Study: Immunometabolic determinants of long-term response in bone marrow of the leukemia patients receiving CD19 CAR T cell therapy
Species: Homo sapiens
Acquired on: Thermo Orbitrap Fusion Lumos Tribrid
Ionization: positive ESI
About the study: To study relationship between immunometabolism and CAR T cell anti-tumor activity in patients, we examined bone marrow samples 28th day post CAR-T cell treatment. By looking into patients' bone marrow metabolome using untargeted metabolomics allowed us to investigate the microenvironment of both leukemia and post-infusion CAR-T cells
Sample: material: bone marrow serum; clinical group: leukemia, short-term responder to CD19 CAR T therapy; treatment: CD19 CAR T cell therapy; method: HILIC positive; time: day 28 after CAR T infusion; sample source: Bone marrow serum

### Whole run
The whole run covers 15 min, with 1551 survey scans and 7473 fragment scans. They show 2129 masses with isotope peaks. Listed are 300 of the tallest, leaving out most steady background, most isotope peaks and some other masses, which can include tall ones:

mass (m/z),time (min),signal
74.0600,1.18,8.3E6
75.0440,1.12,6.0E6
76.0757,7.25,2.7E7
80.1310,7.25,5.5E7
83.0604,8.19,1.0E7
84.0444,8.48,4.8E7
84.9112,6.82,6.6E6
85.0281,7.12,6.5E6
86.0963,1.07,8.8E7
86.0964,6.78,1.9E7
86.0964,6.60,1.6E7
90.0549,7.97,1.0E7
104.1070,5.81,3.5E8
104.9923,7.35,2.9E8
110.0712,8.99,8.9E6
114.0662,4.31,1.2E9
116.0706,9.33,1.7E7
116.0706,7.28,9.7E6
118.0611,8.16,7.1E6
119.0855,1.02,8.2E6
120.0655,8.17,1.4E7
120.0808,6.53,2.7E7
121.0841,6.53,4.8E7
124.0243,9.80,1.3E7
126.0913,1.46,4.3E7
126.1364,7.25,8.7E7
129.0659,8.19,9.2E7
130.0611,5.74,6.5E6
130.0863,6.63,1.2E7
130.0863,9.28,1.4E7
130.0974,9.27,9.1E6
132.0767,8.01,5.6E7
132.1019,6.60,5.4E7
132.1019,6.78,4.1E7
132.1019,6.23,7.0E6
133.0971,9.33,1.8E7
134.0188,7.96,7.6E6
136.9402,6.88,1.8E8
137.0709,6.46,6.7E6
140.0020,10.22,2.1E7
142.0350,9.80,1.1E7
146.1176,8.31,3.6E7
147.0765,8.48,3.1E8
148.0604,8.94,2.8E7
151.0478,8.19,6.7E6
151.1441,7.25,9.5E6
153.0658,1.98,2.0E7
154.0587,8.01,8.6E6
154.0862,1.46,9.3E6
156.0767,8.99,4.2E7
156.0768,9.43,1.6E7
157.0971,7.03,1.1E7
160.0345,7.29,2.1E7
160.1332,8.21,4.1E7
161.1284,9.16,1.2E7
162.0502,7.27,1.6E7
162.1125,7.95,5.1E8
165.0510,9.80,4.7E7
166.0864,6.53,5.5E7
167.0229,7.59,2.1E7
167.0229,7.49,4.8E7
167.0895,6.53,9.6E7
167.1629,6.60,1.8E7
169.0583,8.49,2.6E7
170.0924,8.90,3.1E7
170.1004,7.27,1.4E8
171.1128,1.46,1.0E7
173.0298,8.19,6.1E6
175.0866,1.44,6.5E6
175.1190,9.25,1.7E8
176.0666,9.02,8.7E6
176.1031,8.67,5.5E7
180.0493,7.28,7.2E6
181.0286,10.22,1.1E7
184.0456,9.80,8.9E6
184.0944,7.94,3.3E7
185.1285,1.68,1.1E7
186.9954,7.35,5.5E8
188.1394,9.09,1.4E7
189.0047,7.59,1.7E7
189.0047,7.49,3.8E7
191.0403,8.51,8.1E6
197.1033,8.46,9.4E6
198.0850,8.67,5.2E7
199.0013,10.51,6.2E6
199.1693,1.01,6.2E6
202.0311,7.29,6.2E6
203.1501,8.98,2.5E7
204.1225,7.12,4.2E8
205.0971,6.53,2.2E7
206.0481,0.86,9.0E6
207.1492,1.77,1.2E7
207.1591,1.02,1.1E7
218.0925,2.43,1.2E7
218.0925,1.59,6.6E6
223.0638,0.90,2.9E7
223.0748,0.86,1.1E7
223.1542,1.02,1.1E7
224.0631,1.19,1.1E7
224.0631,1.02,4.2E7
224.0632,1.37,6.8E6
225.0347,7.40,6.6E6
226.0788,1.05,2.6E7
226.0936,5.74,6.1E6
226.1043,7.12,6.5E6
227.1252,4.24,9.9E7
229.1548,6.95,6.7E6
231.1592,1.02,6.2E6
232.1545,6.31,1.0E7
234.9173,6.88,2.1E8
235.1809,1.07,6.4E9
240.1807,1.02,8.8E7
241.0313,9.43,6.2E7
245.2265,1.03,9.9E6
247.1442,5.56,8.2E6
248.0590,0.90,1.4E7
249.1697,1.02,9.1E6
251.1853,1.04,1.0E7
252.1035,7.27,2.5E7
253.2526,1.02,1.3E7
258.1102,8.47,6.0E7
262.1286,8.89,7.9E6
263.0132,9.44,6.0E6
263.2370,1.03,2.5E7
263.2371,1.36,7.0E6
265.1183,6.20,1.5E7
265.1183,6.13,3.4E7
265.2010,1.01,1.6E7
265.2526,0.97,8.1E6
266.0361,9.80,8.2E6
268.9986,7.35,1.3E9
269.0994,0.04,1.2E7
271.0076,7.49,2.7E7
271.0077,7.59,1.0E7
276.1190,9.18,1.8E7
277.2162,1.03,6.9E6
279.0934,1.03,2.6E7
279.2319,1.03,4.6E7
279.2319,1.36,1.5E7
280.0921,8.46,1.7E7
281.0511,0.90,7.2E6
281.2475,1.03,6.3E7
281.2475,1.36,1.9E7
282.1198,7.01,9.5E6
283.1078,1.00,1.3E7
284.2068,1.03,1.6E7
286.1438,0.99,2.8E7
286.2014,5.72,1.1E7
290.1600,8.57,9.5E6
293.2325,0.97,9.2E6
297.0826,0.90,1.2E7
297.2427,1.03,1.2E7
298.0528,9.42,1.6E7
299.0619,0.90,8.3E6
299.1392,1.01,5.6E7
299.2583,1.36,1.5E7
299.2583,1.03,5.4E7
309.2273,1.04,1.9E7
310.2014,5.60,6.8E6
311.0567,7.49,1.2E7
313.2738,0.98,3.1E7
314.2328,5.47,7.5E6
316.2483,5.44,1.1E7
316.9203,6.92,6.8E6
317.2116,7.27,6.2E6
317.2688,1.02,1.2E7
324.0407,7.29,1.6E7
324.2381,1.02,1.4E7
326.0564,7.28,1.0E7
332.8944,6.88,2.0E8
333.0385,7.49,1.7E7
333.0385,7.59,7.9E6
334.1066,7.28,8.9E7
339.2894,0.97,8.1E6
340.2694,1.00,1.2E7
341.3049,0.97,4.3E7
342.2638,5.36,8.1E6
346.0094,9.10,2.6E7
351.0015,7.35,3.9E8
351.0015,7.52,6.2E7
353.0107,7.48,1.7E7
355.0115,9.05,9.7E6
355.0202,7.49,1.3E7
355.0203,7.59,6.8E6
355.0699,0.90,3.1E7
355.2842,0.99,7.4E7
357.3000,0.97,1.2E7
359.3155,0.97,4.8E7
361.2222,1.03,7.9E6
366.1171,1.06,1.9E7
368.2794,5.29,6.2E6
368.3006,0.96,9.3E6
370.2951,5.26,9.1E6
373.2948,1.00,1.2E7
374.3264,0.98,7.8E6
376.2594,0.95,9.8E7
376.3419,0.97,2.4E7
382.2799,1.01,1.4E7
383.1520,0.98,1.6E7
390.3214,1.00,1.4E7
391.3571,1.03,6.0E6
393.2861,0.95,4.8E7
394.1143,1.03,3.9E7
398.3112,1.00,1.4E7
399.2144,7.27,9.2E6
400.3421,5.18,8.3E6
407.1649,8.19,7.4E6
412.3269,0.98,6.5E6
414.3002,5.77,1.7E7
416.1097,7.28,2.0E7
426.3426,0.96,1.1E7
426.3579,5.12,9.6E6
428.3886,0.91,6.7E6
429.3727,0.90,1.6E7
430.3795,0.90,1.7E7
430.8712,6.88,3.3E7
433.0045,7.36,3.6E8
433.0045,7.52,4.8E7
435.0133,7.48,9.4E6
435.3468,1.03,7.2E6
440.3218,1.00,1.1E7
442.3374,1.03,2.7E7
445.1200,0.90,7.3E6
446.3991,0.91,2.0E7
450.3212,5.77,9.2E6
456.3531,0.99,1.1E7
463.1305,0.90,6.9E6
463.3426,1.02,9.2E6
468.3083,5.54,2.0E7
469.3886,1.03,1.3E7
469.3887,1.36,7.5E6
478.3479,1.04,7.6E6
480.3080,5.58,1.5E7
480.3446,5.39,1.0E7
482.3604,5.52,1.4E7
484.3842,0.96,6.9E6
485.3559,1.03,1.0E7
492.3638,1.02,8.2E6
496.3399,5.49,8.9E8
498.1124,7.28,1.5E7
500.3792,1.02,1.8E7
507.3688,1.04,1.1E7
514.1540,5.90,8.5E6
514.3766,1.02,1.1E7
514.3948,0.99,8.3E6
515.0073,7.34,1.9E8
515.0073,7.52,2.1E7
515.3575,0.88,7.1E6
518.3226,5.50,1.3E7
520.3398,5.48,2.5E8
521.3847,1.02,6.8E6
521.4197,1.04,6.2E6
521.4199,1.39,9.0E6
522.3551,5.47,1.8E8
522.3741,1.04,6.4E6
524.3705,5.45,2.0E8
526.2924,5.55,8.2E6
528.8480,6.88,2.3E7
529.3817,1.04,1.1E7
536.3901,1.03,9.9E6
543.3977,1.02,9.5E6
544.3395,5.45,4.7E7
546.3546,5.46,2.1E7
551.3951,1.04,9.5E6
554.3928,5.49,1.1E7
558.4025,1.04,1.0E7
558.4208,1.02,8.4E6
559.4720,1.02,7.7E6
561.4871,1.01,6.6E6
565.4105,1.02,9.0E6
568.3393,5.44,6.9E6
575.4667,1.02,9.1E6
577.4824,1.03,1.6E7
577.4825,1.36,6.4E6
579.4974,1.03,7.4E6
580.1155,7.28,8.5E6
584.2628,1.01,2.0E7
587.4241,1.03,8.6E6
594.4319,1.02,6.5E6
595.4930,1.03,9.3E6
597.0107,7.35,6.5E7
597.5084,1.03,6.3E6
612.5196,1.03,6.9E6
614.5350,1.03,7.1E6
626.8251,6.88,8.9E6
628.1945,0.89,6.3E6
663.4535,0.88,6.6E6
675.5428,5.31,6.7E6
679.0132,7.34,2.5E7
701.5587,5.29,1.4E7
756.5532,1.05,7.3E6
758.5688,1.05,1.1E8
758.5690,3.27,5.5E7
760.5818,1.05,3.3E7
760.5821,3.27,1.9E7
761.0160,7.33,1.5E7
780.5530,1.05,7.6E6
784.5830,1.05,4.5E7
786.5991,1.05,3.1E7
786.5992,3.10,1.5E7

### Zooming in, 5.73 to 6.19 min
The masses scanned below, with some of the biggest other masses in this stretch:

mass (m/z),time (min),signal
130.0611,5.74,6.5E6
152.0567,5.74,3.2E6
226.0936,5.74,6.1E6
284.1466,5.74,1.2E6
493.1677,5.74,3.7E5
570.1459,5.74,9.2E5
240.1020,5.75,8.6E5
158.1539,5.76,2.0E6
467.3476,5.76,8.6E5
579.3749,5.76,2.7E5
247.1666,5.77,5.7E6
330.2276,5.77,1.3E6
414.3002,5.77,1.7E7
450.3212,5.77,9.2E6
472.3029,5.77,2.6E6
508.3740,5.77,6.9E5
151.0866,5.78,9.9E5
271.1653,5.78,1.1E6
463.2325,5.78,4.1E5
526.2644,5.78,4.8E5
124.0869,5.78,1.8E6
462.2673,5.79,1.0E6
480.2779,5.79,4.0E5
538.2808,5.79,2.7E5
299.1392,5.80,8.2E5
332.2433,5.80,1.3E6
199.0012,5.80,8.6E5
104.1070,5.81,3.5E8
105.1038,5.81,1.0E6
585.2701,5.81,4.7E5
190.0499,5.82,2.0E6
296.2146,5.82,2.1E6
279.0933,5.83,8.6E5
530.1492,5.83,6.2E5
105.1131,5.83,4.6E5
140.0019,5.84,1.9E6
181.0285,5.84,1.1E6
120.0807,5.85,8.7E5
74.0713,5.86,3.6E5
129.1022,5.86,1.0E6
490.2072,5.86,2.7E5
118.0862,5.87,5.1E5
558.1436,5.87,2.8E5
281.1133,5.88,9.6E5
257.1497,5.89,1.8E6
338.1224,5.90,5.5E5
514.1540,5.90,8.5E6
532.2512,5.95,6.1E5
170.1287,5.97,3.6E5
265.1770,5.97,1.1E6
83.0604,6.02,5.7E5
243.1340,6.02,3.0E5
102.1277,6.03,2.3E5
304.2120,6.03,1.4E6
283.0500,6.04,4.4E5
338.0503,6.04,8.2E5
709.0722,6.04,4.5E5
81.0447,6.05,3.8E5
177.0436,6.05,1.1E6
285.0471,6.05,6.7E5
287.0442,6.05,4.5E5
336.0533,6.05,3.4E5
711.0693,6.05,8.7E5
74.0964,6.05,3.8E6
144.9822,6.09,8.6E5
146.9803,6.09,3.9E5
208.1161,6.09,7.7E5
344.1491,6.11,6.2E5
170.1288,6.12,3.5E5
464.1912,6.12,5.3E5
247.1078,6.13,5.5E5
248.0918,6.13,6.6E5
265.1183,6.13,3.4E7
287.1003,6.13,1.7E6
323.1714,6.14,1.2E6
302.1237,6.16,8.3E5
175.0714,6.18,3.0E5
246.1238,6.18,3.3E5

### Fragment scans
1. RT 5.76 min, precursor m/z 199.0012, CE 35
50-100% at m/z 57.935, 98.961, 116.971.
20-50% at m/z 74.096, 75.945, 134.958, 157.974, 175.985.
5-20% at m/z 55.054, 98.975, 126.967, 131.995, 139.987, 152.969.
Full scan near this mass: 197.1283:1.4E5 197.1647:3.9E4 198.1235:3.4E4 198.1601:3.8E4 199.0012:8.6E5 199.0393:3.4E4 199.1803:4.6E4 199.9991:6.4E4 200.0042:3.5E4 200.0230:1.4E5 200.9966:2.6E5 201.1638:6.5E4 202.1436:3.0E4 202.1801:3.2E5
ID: Likely inorganic or metal-containing ion.

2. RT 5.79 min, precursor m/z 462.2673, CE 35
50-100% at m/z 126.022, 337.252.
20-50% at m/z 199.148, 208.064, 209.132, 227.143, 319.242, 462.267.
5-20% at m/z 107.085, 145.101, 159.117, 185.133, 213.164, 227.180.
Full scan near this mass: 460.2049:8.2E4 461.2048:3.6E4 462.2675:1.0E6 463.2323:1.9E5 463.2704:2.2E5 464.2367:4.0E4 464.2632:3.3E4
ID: Ion formula probably C26H40NO4S+.
Annotated peaks:
  m/z 107.085 C8H11+
  m/z 126.022 C2H8NO3S+
  m/z 145.101 C11H13+
  m/z 159.117 C12H15+
  m/z 185.133 C14H17+
  m/z 199.148 C15H19+
  m/z 208.064 C7H14NO4S+
  m/z 209.132 C16H17+
  m/z 213.164 C16H21+
  m/z 227.143 C16H19O+
  m/z 227.180 C17H23+
  m/z 319.242 C24H31+
  m/z 337.252 C24H33O+
  m/z 462.267 C26H40NO4S+ precursor

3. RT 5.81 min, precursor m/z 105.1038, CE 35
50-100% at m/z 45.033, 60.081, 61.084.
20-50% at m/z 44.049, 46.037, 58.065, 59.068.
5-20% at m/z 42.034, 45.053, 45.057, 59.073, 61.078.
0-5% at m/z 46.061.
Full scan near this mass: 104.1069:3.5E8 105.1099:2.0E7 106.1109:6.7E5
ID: By mass alone: 60.081 C3H10N+, 58.065 C3H8N+, 45.033 C2H5O+, 44.049 C2H6N+. Formula: undetermined. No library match. The spectrum may be mixed.

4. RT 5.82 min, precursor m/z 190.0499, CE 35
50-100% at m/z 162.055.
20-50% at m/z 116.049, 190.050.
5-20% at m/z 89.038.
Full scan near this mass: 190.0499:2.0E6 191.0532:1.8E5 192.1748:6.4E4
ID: Likely Kynurenic acid, O=C(O)c1cc(=O)c2ccccc2[nH]1 (C10H7NO3, [M+H]+).
Annotated peaks:
  m/z 89.038 C7H5+
  m/z 116.049 C8H6N+ (C2H2O3 lost)
  m/z 162.055 C9H8NO2+ (CO lost)
  m/z 190.050 C10H8NO3+ precursor
Ranked candidates for C10H7NO3 [M+H]+:
  Kynurenic acid, O=C(O)c1cc(=O)c2ccccc2[nH]1, p=81%
  8-hydroxy-2-quinolinecarboxylic acid, O=C(O)c1ccc2cccc(O)c2n1, p=3%
  something else, p=16%

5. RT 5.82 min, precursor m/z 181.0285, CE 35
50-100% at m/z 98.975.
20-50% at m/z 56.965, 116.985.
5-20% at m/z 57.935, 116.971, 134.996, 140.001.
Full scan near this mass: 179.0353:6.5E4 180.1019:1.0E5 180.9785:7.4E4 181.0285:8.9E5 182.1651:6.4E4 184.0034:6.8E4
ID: Likely inorganic or metal-containing ion.

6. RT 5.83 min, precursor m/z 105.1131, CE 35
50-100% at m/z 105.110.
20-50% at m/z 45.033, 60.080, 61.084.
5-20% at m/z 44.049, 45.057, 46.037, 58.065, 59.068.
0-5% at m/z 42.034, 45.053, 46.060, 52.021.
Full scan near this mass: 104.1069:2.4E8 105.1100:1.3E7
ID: By mass alone: 60.080 C3H10N+, 58.065 C3H8N+, 44.049 C2H6N+. Formula: undetermined. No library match. The spectrum may be mixed.

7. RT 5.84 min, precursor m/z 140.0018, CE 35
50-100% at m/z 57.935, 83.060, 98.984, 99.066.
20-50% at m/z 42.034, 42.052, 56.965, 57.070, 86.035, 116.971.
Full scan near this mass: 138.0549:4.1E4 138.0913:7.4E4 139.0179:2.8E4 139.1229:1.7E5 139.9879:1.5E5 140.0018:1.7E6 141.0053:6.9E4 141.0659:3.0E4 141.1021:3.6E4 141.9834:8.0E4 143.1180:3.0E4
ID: Likely inorganic or metal-containing ion. A better scan would help confirm this.

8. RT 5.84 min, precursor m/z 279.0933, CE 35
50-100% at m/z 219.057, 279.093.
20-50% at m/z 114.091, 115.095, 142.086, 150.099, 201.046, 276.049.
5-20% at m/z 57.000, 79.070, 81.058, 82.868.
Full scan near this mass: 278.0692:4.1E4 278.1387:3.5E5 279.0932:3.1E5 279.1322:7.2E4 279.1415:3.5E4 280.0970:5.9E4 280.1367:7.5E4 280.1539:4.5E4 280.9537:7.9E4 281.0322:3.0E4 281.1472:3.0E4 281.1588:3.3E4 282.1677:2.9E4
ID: Ion formula probably C18H16OP+. Some main peaks are unassigned, so the spectrum may be mixed.

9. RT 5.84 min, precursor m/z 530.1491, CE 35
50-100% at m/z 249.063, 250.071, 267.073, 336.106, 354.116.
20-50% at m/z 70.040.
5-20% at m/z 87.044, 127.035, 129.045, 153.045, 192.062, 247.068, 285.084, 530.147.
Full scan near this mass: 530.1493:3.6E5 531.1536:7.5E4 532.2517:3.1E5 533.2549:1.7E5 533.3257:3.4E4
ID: Precursor loses C6H8O6 to 354.116. By mass alone: 87.044 C4H7O2+, 70.040 C2H4N3+. Formula: undetermined. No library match.

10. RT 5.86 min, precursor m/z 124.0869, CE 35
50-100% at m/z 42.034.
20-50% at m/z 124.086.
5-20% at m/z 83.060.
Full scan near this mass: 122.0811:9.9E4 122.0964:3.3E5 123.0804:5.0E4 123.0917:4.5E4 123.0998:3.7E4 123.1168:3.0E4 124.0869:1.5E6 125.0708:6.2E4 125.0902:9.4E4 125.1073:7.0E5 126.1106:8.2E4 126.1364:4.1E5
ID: Likely formula C6H9N3 ([M+H]+, ion C6H10N3+).
Annotated peaks:
  m/z 42.034 C2H4N+ (C4H6N2 lost)
  m/z 83.060 C4H7N2+ (C2H3N lost)
  m/z 124.086 C6H10N3+ precursor
Ranked candidates for C6H9N3 [M+H]+:
  2,4,6-trimethyl-1,3,5-triazine, Cc1nc(C)nc(C)n1, p=24%
  something else, p=76%

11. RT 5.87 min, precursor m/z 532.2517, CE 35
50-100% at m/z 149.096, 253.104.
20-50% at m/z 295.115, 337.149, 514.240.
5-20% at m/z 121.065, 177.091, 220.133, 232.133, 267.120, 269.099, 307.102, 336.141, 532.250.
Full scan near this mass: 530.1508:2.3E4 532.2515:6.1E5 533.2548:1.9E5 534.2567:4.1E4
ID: Precursor loses H2O to 514.240. Ranked ion formulas (unconfirmed): C26H39NNaO9+, score 0.84. The first would be C26H39NO9 as [M+Na]+. Assuming C26H39NNaO9+: peaks explained: 514.240 C26H37NNaO8+, 337.149 C14H25O9+, 336.141 C15H23NNaO6+, 295.115 C13H20NaO6+, 269.099 C11H18NaO6+, 267.120 C12H20NaO5+, 253.104 C11H18NaO5+, 232.133 C14H18NO2+, 220.133 C13H18NO2+, 177.091 C11H13O2+, 149.096 C10H13O+, 121.065 C8H9O+. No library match.

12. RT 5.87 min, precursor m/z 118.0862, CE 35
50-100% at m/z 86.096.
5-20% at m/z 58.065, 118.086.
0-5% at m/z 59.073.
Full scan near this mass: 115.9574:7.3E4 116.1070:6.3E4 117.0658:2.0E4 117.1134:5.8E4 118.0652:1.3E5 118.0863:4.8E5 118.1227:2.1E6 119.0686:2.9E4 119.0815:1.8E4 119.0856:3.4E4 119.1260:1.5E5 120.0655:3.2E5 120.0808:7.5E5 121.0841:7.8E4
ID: Composition C5H12NO2+; not identified further. The spectrum may be mixed.

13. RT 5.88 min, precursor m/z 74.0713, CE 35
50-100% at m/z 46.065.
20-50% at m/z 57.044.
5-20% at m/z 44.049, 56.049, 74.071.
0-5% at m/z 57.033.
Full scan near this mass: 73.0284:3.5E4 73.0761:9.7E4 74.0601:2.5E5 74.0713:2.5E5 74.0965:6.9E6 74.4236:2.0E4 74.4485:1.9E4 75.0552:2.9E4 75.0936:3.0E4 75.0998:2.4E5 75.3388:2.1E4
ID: Likely formula C2H7N3 ([M+H]+, ion C2H8N3+). The spectrum may be mixed.

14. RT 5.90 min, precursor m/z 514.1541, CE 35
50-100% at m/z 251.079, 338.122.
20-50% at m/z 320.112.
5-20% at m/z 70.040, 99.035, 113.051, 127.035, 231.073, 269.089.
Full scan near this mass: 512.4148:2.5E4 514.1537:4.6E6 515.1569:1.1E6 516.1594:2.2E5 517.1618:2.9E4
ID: Ion formula probably C21H23F3N5O7+.

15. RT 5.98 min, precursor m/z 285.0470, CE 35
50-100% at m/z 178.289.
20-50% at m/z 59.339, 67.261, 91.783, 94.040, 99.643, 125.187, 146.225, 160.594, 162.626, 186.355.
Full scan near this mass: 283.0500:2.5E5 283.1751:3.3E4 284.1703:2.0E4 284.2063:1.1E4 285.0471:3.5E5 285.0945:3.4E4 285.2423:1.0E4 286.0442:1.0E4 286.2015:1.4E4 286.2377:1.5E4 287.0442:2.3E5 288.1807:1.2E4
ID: Ion formula probably C10H13N4O2S2+. A better scan would help confirm this. Some main peaks are unassigned, so the spectrum may be mixed.

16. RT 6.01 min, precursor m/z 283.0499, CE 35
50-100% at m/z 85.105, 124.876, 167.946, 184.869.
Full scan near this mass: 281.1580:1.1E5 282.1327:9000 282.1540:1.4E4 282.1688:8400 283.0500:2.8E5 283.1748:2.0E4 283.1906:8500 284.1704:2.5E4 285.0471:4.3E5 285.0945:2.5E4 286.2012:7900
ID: Likely inorganic or metal-containing ion.

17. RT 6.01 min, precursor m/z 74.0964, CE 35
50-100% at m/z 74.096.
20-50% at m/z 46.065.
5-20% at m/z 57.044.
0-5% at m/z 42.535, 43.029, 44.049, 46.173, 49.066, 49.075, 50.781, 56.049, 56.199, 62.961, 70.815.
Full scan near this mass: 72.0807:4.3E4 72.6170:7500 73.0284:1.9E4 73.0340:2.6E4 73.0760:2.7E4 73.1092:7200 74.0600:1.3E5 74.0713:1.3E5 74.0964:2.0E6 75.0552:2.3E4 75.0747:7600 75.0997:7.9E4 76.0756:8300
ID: Composition C4H12N+; not identified further. Likely class: Organonitrogen compounds. May be an in-source fragment.
Annotated peaks:
  m/z 44.049 C2H6N+ (C2H6 lost)
  m/z 46.065 C2H8N+ (C2H4 lost)
  m/z 74.096 C4H12N+ precursor

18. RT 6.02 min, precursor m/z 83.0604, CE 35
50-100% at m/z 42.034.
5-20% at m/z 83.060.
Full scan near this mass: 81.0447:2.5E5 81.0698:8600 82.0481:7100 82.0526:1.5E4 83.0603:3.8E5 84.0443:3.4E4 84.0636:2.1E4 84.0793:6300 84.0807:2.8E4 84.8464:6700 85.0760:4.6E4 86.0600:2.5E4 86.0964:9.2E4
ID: Composition C4H7N2+; not identified further. May be an in-source fragment.
Annotated peaks:
  m/z 42.034 C2H4N+ (C2H3N lost)
  m/z 83.060 C4H7N2+ precursor

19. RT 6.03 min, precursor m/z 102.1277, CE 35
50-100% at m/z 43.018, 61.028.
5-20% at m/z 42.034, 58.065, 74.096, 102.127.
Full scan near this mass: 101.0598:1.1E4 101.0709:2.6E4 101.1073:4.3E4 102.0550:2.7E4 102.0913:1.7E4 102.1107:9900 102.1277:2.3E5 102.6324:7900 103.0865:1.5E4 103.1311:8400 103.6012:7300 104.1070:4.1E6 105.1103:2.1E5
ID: Composition C6H16N+; not identified further. Some main peaks are unassigned, so the spectrum may be mixed.

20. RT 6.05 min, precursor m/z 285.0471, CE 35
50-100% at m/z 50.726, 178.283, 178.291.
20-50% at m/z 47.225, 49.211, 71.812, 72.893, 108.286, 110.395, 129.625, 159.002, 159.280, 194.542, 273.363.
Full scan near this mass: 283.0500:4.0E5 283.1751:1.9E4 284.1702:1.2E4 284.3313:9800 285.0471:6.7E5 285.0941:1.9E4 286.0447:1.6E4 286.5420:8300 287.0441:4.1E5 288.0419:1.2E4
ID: Ion formula probably C10H13N4O2S2+. A better scan would help confirm this. Some main peaks are unassigned, so the spectrum may be mixed.

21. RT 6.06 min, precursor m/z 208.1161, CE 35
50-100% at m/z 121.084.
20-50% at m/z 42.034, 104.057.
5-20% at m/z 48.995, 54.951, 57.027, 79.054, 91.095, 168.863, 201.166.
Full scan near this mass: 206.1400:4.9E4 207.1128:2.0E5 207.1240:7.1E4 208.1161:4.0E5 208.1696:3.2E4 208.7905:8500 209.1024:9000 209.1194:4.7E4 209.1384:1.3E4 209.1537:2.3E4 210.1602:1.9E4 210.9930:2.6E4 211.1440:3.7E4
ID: Composition C11H15N2O2+; not identified further. What was isolated is the M+1 isotope of that ion.

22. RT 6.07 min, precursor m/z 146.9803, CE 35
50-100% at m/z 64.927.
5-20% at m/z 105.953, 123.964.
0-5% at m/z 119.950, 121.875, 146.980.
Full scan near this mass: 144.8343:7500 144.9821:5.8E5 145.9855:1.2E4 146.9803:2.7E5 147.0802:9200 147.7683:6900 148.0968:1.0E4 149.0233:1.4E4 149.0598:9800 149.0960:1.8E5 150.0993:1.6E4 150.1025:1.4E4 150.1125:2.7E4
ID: Likely inorganic or metal-containing ion.

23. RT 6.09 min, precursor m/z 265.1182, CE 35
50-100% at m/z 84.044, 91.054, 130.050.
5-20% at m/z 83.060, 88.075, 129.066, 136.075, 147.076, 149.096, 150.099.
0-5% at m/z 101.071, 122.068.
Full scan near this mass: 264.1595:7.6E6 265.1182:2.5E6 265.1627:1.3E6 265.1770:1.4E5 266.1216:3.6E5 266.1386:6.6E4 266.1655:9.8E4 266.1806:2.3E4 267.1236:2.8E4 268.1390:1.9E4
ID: C13H16N2O4, seen as [M+H]+. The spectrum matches Phenylacetylglutamine, C(=N)(O)CCC(N=C(O)Cc1ccccc1)C(=O)O (MSI level 2). A positional isomer or stereoisomer could give the same spectrum. Belongs to Organic acids and derivatives > Carboxylic acids and derivatives.
Annotated peaks:
  m/z 83.060 C4H7N2+
  m/z 84.044 C4H6NO+
  m/z 91.054 C7H7+ benzyl/tropylium
  m/z 101.071 C4H9N2O+
  m/z 129.066 C5H9N2O2+
  m/z 130.050 C5H8NO3+ (*C(CCC(=N)O)C(=O)O)
  m/z 136.075 C8H10NO+ (*N=C(O)Cc1ccccc1)
  m/z 147.076 C5H11N2O3+

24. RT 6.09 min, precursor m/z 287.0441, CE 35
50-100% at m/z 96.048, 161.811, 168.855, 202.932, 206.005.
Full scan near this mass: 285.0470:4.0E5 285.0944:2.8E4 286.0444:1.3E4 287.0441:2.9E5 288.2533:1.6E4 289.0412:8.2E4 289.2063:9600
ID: Likely inorganic or metal-containing ion.

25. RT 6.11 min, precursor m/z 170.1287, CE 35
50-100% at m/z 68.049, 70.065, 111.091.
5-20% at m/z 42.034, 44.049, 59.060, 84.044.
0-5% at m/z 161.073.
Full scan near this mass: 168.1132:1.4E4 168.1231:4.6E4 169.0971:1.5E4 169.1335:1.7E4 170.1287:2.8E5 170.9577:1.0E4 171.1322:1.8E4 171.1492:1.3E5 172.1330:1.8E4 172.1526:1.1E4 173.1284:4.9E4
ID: Likely formula C8H15N3O ([M+H]+, ion C8H16N3O+).
Annotated peaks:
  m/z 42.034 C2H4N+
  m/z 44.049 C2H6N+
  m/z 59.060 C2H7N2+
  m/z 68.049 C4H6N+
  m/z 70.065 C4H8N+
  m/z 84.044 C4H6NO+ (C4H10N2 lost)
  m/z 111.091 C6H11N2+ (C2H5NO lost)

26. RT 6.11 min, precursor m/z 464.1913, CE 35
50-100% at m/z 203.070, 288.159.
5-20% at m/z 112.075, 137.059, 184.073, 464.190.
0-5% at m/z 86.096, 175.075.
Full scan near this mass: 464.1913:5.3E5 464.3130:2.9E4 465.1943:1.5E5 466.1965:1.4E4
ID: Composition C23H30NO9+; not identified further.
Annotated peaks:
  m/z 86.096 C5H12N+
  m/z 112.075 C6H10NO+
  m/z 137.059 C8H9O2+
  m/z 175.075 C11H11O2+
  m/z 203.070 C12H11O3+
  m/z 288.159 C17H22NO3+
  m/z 464.190 C23H30NO9+ precursor

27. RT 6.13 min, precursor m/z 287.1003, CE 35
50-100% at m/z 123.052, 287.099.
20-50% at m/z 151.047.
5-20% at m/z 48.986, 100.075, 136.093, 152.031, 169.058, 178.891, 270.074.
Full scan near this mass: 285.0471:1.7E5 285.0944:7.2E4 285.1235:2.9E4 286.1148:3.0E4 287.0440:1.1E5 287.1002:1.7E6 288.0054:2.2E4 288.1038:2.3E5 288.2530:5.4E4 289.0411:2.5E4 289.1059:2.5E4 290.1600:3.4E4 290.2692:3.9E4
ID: Comes out with scan 23, and together they fit one molecule, C13H16N2O4, as [M+H]+ there and [M+Na]+ here. Level 3: C13H16N2O4 | [M+Na]+ | Phenylacetylglutamine or isomer | N=C(O)CCC(N=C(O)Cc1ccccc1)C(=O)O.
Annotated peaks:
  m/z 123.052 C4H8N2NaO+
  m/z 151.047 C5H8N2NaO2+
  m/z 152.031 C5H7NNaO3+
  m/z 169.058 C5H10N2NaO3+
  m/z 287.099 C13H16N2NaO4+ precursor

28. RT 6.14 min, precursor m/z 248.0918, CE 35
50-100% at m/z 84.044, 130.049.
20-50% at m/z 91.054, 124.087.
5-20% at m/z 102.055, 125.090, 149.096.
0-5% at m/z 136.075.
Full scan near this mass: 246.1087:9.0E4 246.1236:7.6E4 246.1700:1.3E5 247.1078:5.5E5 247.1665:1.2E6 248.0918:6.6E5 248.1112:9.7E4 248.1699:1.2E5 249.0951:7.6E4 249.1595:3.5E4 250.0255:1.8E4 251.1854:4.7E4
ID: Tentatively N-Phenylacetylglutamic acid, O=C(O)CCC(NC(=O)Cc1ccccc1)C(=O)O or a related isomer (C13H15NO5, [M+H-H2O]+). Likely class: Carboxylic acids and derivatives.
Annotated peaks:
  m/z 84.044 C4H6NO+
  m/z 91.054 C7H7+
  m/z 102.055 C4H8NO2+
  m/z 130.049 C5H8NO3+
  m/z 136.075 C8H10NO+
  m/z 149.096 C10H13O+ (C3HNO3 lost)
Ranked candidates for C13H15NO5 [M+H-H2O]+:
  N-Phenylacetylglutamic acid, O=C(O)CCC(NC(=O)Cc1ccccc1)C(=O)O, p=43%
  something else, p=57%

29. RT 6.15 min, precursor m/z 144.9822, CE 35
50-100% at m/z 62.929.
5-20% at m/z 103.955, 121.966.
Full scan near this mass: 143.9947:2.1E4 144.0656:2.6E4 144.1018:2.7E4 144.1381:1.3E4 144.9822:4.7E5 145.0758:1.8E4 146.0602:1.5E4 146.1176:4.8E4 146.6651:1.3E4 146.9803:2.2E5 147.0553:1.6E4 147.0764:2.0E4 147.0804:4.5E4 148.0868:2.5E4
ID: Likely inorganic or metal-containing ion.

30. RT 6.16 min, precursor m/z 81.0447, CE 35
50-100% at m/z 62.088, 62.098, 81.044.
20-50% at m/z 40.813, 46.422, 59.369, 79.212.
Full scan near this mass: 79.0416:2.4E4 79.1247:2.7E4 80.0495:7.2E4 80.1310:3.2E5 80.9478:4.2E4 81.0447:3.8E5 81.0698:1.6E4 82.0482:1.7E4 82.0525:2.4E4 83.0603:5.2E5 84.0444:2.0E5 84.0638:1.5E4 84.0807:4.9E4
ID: Composition C4H5N2+; not identified further. A better scan would help confirm this. Some main peaks are unassigned, so the spectrum may be mixed.

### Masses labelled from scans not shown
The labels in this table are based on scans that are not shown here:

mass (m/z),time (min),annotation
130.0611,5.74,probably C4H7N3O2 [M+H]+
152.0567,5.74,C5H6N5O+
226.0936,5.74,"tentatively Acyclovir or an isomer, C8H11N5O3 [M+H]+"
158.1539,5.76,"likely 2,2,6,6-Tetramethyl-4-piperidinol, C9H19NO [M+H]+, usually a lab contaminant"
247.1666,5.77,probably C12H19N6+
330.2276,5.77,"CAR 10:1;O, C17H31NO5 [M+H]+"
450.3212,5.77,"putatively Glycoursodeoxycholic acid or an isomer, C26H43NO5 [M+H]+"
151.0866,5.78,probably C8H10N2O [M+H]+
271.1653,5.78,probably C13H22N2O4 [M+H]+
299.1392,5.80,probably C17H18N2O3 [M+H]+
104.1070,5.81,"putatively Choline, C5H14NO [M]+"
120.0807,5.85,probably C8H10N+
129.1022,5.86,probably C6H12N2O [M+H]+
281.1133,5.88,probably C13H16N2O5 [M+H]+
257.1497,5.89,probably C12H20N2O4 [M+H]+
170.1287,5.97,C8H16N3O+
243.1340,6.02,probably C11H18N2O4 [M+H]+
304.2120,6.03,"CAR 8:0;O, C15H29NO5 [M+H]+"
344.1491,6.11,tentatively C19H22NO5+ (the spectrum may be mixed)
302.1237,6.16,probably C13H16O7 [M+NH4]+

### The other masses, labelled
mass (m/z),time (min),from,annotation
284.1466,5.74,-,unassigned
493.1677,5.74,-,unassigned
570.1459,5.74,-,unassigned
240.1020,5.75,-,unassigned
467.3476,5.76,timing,probably [M+NH4]+ of the molecule that gives 450.3212 (putatively Glycoursodeoxycholic acid or an isomer)
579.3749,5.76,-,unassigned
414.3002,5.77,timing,probably [M+H-2H2O]+ of the molecule that gives 450.3212 (putatively Glycoursodeoxycholic acid or an isomer)
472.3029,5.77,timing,probably [M+Na]+ of the molecule that gives 450.3212 (putatively Glycoursodeoxycholic acid or an isomer)
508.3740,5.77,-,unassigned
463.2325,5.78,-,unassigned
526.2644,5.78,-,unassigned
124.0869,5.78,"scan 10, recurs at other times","probably C6H9N3 [M+H]+ (perhaps background, or a peak's tail)"
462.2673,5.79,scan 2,tentatively C26H40NO4S+
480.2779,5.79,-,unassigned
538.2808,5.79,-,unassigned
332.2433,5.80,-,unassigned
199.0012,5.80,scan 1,probably an inorganic or metal-containing ion
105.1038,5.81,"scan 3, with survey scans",probably an isotope peak of 104.1070
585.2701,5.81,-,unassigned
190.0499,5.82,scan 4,"likely Kynurenic acid, C10H7NO3 [M+H]+"
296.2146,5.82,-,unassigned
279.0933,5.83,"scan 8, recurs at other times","tentatively C18H16OP+ (the spectrum may be mixed) (perhaps background, or a peak's tail)"
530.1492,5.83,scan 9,unassigned
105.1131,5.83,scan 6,unassigned
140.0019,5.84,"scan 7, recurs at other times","probably an inorganic or metal-containing ion (perhaps background, or a peak's tail)"
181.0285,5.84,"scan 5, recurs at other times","probably an inorganic or metal-containing ion (perhaps background, or a peak's tail)"
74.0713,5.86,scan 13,probably C2H7N3 [M+H]+ (the spectrum may be mixed)
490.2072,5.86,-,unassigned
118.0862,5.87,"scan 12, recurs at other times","probably C5H12NO2+ (the spectrum may be mixed) (perhaps background, or a peak's tail)"
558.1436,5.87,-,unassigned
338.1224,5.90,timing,probably an in-source fragment of the molecule that gives 514.1540 (tentatively C21H23F3N5O7+)
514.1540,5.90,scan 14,tentatively C21H23F3N5O7+
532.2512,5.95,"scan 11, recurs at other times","unassigned (perhaps background, or a peak's tail)"
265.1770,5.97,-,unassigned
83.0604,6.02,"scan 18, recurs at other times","C4H7N2+ (perhaps background, or a peak's tail)"
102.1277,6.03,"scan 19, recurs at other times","probably C6H16N+ (the spectrum may be mixed) (perhaps background, or a peak's tail)"
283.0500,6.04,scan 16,probably an inorganic or metal-containing ion
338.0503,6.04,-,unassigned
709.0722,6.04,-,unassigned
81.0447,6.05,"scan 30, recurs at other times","probably C4H5N2+ (the spectrum may be mixed) (perhaps background, or a peak's tail)"
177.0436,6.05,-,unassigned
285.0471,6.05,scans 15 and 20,tentatively C10H13N4O2S2+ (the spectrum may be mixed)
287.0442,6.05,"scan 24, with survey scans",probably an isotope peak of 285.0471
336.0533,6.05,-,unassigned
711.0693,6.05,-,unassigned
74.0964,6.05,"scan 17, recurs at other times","C4H12N+ (perhaps background, or a peak's tail)"
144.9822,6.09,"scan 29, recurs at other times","probably an inorganic or metal-containing ion (perhaps background, or a peak's tail)"
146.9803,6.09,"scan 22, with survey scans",probably an isotope peak of 144.9822
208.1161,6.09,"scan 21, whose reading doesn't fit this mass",unassigned
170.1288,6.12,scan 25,probably C8H15N3O [M+H]+
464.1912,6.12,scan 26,C23H30NO9+
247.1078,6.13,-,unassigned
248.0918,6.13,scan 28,"tentatively N-Phenylacetylglutamic acid or an isomer, C13H15NO5 [M+H-H2O]+"
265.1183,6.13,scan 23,"putatively Phenylacetylglutamine, C13H16N2O4 [M+H]+"
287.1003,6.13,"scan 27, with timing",probably [M+Na]+ of the molecule that gives 265.1183 (putatively Phenylacetylglutamine)
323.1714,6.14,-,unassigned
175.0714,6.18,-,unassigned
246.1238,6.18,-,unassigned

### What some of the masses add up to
- At 5.77 min, 4 masses probably come from one molecule, putatively Glycoursodeoxycholic acid or an isomer (C26H43NO5): 450.3212 [M+H]+, 472.3029 [M+Na]+, 467.3476 [M+NH4]+ and 414.3002 [M+H-2H2O]+.
- At 6.13 min, 2 masses probably come from one molecule, putatively Phenylacetylglutamine (C13H16N2O4): 265.1183 [M+H]+ and 287.1003 [M+Na]+.